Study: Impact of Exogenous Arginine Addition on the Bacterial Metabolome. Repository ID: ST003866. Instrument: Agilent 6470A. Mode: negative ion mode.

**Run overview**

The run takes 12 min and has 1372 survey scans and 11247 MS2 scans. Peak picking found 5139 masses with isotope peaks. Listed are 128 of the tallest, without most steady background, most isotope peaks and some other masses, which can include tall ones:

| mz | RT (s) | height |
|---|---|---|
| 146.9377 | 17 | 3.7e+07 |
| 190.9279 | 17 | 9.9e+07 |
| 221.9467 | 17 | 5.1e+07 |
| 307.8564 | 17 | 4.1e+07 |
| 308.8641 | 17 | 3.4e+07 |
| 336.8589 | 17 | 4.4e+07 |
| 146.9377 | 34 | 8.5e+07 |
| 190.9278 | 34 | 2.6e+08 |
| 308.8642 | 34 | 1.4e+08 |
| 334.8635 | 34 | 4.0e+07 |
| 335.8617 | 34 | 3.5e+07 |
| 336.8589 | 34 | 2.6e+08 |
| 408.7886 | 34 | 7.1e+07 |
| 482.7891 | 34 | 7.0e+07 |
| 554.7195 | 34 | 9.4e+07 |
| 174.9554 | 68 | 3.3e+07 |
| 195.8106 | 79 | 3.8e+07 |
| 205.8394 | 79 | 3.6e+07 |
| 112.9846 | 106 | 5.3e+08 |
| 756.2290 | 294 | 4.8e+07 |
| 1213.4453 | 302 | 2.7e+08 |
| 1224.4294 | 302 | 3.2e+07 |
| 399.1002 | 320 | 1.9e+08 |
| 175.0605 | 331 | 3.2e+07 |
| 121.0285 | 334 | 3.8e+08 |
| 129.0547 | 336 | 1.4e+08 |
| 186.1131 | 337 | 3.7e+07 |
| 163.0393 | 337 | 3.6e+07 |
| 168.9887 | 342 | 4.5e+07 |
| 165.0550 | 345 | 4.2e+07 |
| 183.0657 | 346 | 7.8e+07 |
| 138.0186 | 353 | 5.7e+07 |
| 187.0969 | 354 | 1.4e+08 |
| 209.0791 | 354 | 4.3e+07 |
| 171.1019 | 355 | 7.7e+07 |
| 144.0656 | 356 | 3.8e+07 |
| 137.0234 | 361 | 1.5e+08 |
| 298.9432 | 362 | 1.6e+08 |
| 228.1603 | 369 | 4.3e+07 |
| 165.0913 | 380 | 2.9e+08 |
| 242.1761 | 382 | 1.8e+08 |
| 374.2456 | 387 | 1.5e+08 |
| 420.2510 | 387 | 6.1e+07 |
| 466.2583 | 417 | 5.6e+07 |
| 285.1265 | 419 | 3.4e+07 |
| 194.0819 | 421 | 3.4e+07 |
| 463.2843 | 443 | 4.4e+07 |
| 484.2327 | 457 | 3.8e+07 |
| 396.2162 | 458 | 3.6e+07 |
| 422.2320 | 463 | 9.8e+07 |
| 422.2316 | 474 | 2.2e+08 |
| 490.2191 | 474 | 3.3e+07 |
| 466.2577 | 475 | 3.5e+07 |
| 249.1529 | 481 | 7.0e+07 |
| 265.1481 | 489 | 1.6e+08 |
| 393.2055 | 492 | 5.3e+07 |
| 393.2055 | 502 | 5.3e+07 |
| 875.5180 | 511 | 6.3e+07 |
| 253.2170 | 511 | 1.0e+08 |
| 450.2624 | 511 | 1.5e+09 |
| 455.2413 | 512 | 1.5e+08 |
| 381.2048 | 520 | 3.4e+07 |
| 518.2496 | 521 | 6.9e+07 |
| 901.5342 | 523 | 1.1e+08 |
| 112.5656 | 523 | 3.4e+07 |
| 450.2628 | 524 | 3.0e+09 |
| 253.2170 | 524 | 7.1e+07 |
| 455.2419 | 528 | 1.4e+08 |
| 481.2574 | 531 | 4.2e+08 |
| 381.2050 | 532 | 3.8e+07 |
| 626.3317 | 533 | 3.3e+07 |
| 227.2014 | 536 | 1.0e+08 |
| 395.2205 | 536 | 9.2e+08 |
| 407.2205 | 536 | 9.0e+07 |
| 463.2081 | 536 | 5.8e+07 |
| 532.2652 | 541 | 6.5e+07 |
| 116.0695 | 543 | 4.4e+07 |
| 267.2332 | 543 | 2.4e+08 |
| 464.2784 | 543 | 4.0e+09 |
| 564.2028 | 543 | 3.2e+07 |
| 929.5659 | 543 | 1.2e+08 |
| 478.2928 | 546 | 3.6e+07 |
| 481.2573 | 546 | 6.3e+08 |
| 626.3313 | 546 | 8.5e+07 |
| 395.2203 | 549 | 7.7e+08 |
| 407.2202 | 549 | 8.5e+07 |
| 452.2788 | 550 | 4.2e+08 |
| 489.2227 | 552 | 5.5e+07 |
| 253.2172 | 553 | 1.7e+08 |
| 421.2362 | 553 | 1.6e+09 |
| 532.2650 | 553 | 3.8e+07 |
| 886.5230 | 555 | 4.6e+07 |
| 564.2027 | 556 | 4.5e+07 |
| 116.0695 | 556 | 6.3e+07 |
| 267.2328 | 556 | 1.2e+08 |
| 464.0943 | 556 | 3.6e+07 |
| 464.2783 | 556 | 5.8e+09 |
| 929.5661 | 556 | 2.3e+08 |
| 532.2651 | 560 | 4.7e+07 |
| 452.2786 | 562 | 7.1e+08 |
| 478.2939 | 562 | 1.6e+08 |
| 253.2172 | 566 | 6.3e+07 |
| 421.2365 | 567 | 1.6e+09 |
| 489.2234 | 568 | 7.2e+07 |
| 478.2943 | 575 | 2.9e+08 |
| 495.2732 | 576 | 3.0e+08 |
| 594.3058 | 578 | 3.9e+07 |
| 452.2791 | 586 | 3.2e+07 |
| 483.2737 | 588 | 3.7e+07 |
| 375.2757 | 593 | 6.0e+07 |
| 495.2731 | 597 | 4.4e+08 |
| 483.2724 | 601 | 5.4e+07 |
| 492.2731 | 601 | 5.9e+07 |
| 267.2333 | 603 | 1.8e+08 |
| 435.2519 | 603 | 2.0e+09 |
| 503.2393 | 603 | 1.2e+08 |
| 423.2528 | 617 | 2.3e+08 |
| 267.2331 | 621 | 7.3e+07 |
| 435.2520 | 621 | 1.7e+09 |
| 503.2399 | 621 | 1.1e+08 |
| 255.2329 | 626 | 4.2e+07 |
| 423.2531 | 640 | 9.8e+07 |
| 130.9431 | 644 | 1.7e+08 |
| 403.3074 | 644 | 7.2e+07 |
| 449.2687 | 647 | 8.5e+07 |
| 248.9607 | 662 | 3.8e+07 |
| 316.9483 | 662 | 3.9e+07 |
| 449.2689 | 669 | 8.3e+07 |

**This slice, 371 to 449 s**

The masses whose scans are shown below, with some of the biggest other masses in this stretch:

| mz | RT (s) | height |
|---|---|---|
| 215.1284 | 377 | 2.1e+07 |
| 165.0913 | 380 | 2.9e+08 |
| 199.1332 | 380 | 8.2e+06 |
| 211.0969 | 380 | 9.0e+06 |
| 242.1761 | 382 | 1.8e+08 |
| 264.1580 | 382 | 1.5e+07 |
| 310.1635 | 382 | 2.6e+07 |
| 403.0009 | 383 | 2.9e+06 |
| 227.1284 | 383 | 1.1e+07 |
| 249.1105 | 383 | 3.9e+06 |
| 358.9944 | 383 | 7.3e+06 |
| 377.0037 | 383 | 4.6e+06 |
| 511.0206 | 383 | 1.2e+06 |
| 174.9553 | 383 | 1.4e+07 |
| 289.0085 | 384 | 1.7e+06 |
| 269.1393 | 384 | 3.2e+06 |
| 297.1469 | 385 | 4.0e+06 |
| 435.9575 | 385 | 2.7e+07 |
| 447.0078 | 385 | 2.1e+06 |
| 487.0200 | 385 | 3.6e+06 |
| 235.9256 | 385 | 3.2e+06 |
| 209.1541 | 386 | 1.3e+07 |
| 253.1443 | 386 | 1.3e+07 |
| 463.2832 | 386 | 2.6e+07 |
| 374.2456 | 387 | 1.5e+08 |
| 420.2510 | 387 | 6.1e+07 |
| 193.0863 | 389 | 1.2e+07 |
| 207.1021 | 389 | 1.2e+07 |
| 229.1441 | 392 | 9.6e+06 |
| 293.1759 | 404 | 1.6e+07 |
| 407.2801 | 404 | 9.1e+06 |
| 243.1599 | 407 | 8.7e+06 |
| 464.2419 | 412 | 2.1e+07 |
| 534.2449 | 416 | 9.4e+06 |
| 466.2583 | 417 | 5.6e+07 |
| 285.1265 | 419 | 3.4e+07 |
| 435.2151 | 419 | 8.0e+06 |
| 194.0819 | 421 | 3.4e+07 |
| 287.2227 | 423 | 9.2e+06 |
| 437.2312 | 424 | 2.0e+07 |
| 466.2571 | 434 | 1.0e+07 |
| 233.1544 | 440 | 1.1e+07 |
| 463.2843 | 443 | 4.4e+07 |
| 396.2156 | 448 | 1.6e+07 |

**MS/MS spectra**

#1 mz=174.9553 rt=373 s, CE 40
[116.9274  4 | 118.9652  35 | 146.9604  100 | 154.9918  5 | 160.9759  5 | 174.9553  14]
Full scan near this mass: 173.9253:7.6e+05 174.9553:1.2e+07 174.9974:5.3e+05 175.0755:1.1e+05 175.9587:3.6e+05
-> Likely inorganic or metal-containing ion. A better scan would help confirm this. Confidence 0.78.

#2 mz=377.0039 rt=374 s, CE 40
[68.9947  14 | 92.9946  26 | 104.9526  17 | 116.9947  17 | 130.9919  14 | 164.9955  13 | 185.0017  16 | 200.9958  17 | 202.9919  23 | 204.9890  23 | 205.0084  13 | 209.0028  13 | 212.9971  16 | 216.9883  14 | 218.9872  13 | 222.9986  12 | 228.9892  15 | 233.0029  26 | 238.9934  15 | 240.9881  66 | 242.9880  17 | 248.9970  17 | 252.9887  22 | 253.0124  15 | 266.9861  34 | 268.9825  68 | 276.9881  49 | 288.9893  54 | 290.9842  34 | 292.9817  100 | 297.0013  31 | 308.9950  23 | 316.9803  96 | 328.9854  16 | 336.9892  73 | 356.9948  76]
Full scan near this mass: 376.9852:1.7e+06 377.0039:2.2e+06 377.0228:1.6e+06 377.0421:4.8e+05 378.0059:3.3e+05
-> Likely metal adduct ion. Confidence 0.53. The spectrum may be mixed.

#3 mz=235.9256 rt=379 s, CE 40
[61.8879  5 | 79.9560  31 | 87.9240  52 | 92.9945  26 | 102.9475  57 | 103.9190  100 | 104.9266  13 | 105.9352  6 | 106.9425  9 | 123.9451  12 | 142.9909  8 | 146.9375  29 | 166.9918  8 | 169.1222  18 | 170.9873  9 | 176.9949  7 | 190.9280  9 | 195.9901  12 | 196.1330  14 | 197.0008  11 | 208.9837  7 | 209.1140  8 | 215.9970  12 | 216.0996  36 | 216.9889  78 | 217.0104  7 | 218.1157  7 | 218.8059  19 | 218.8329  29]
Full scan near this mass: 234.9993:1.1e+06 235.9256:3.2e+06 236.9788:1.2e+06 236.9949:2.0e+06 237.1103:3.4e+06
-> Likely inorganic or metal-containing ion. Confidence 0.80.

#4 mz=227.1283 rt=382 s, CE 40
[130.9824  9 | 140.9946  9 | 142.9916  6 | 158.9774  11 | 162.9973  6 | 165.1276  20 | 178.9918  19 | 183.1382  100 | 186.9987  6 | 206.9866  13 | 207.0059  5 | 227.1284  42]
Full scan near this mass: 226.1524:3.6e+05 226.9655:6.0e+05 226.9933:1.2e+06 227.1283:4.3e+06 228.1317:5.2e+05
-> Likely formula C12H20O4 ([M-H]-, ion C12H19O4-). Confidence 0.98.
Assigned peaks:
  165.1276: C11H17O- (CH2O3 lost)
  183.1382: C11H19O2- (CO2 lost)
  227.1284: C12H19O4- (precursor)

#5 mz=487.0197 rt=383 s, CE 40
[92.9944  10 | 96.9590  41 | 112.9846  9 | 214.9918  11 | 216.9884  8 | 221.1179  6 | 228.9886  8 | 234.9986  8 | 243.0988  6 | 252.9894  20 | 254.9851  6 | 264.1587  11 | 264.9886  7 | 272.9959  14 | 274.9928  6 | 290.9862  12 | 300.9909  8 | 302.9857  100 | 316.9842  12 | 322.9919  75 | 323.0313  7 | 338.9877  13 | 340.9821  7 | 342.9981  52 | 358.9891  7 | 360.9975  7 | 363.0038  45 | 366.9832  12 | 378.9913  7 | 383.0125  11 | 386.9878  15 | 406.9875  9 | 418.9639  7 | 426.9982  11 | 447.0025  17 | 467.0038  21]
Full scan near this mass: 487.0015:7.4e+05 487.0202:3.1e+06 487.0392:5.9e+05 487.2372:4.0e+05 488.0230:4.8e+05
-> Likely metal adduct ion. Confidence 0.50.

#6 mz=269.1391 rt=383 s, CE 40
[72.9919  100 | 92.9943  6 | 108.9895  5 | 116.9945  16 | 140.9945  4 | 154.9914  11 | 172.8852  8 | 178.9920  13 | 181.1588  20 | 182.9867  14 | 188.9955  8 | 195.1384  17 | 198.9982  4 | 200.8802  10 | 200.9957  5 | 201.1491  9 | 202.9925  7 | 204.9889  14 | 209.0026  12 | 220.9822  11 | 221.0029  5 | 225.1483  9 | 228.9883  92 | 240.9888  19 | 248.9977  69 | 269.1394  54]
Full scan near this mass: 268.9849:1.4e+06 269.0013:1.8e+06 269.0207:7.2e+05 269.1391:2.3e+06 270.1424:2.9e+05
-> Likely formula C14H22O5 ([M-H]-, ion C14H21O5-). The spectrum may be mixed.

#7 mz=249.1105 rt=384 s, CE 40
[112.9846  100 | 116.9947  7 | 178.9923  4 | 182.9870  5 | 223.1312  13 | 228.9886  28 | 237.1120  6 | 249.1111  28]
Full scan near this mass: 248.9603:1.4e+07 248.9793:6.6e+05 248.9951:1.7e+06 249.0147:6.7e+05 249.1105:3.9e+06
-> Elutes with scan 4, and the two masses fit one molecule, C12H20O4, as [M-H]- there and [M+Na-2H]- here. That would make the ion C12H18NaO4-.
Assigned peaks:
  112.9846: C2H2NaO4-
  249.1111: C12H18NaO4- (precursor)

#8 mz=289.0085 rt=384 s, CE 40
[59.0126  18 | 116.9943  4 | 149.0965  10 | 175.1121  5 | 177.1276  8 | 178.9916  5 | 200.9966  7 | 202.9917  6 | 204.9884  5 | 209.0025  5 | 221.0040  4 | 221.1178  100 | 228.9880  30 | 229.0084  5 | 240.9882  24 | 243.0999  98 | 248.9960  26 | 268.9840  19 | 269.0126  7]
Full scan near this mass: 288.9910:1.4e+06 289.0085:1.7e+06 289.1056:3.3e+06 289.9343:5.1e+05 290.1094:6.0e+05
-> Not annotated. The spectrum may be mixed.

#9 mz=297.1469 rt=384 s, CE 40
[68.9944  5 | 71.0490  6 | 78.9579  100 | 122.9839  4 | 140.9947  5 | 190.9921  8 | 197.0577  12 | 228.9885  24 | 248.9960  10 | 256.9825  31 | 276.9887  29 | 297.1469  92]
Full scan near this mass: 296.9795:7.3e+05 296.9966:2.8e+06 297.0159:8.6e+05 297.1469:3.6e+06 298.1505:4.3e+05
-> [M-H]- of C12H27O6P; probably Bis(2-butoxyethyl) hydrogen phosphate, CCCCOCCOP(=O)(O)OCCOCCCC or a near isomer. Confidence 0.75. Class: Organic phosphoric acids and derivatives. The spectrum may be mixed.
Assigned peaks:
  71.0490: C4H7O-
  78.9579: O3P-
  122.9839: C2H4O4P-
  140.9947: C2H6O5P-
  197.0577: C6H14O5P-
  297.1469: C12H26O6P- (precursor)
Possible structures for C12H27O6P [M-H]- (probability):
  0.43 Bis(2-butoxyethyl) hydrogen phosphate, CCCCOCCOP(=O)(O)OCCOCCCC
  0.06 bis[2-[(2-methylpropan-2-yl)oxy]ethyl] hydrogen phosphate, CC(C)(C)OCCOP(=O)(O)OCCOC(C)(C)C
  0.04 bis(2-butan-2-yloxyethyl) hydrogen phosphate, CCC(C)OCCOP(=O)(O)OCCOC(C)CC
  0.47 not listed

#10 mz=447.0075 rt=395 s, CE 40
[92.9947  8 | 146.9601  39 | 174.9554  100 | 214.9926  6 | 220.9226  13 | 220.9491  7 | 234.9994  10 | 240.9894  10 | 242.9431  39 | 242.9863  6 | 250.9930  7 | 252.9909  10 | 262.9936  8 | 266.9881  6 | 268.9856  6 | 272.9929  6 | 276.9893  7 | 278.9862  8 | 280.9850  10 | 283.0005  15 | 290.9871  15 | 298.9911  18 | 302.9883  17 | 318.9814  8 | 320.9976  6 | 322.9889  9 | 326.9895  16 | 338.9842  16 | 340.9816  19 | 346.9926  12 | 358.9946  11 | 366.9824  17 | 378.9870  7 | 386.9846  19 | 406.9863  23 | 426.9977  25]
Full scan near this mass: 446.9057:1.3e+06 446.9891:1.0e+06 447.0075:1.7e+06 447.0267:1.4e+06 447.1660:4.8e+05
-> Unknown. The spectrum may be mixed.

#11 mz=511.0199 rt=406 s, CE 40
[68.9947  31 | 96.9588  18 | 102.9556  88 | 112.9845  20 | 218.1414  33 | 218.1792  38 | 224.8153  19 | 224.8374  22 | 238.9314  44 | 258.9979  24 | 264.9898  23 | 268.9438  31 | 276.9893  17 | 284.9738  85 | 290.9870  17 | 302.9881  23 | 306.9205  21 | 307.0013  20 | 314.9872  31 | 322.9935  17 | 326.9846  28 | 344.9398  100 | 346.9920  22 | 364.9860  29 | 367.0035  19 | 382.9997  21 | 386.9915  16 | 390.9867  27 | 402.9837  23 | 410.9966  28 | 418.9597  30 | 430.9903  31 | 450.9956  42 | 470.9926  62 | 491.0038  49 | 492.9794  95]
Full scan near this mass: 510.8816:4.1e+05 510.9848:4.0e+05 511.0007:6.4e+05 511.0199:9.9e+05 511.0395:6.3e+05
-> Likely inorganic or metal-containing ion. Confidence 0.80. The spectrum may be mixed.

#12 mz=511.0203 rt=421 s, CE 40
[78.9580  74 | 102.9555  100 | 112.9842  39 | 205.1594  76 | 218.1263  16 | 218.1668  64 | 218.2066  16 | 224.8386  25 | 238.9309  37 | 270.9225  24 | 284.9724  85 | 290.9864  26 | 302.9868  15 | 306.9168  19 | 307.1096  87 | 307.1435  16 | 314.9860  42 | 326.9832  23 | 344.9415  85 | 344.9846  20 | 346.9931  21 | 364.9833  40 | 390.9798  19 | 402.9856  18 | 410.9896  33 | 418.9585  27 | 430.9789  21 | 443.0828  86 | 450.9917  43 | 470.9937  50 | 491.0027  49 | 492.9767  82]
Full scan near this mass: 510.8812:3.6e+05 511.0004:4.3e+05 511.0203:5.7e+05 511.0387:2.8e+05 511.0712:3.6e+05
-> Likely inorganic or metal-containing ion. Confidence 0.80. The spectrum may be mixed.

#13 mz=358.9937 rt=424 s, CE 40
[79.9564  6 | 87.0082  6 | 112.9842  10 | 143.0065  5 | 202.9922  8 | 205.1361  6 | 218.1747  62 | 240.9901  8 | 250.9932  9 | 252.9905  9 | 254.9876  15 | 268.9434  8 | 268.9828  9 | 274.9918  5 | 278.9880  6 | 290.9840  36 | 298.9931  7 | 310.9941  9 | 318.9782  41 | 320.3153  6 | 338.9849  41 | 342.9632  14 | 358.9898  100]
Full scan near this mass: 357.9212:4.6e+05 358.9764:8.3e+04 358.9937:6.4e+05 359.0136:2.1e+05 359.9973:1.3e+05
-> Likely inorganic or metal-containing ion. A better scan would help confirm this. Confidence 0.78.

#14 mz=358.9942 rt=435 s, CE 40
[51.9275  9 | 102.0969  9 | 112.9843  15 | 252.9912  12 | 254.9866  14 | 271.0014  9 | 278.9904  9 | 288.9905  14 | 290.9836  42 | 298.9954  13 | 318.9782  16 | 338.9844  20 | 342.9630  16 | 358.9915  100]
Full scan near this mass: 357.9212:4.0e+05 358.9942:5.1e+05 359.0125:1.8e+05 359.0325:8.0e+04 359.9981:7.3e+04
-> Likely inorganic or metal-containing ion. A better scan would help confirm this. Confidence 0.78.

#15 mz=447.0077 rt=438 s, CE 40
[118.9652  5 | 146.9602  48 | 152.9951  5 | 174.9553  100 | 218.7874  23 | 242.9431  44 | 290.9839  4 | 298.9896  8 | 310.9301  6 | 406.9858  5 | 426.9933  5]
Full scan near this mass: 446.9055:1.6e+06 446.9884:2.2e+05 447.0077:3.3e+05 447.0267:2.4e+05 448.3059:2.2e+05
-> Likely inorganic or metal-containing ion. Confidence 0.80. The spectrum may be mixed.

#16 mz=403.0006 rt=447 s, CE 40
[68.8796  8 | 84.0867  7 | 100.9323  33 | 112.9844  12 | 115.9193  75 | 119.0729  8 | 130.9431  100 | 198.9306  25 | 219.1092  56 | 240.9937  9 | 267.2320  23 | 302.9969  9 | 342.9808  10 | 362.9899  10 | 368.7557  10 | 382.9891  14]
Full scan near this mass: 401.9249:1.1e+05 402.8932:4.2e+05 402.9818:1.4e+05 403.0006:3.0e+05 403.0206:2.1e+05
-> Likely inorganic or metal-containing ion. Confidence 0.80. The spectrum may be mixed.

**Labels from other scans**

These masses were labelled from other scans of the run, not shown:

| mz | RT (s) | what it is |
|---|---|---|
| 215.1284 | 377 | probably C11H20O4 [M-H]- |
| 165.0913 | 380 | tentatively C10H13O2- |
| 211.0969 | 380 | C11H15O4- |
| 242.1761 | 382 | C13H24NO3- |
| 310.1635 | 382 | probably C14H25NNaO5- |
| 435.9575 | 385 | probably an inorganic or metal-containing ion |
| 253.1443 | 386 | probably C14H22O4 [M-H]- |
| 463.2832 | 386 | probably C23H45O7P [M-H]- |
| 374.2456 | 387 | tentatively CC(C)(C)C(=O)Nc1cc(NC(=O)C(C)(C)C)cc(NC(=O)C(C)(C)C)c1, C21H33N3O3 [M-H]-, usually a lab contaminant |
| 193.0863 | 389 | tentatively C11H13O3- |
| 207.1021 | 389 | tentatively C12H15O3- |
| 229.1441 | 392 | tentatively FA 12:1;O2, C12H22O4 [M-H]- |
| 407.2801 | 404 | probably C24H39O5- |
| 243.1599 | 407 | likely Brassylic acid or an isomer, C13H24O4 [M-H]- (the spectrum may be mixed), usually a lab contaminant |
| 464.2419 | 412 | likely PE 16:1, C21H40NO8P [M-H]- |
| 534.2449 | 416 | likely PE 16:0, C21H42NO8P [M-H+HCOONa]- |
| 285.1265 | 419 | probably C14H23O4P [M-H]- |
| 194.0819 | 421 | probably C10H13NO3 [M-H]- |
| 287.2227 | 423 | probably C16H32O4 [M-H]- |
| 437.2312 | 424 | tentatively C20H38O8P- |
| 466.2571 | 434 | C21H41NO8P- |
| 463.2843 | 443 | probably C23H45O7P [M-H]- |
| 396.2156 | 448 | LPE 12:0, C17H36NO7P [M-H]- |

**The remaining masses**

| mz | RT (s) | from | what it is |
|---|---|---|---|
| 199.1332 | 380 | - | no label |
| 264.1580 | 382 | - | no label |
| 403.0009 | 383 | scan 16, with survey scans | probably an isotope peak of 401.0045 |
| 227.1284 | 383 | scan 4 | probably C12H20O4 [M-H]- |
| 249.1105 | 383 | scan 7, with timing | probably [M+Na-2H]- of the molecule that gives 227.1284 (C12H20O4) |
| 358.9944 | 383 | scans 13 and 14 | probably an inorganic or metal-containing ion |
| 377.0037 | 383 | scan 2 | probably a metal adduct ion |
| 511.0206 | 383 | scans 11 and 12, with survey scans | probably an isotope peak of 509.0238 |
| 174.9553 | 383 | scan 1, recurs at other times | probably an inorganic or metal-containing ion (perhaps background, or a peak's tail) |
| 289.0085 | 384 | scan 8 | no label |
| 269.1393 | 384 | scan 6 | probably C14H22O5 [M-H]- (the spectrum may be mixed) |
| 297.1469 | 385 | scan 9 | likely Bis(2-butoxyethyl) hydrogen phosphate or an isomer, C12H27O6P [M-H]- (the spectrum may be mixed), usually a lab contaminant |
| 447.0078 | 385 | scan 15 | probably an inorganic or metal-containing ion |
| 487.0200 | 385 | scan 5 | probably a metal adduct ion |
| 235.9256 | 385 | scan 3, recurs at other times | probably an inorganic or metal-containing ion (perhaps background, or a peak's tail) |
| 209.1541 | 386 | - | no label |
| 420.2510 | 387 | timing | probably [M+HCOO]- of the molecule that gives 374.2456 (C21H33N3O3), usually a lab contaminant |
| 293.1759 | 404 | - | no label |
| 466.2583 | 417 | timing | probably [M-H]- of the molecule that gives 534.2449 (likely PE 16:0) |
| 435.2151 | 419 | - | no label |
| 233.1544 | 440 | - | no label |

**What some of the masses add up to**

- At 383 s, 2 masses probably come from one molecule, C12H20O4: 227.1284 [M-H]- and 249.1105 [M+Na-2H]-.
- At 387 s, 2 masses probably come from one molecule, tentatively CC(C)(C)C(=O)Nc1cc(NC(=O)C(C)(C)C)cc(NC(=O)C(C)(C)C)c1 (C21H33N3O3), usually a lab contaminant: 374.2456 [M-H]- and 420.2510 [M+HCOO]-.
- At 416 s, 2 masses probably come from one molecule, likely PE 16:0 (C21H42NO8P): 534.2449 [M-H+HCOONa]- and 466.2583 [M-H]-.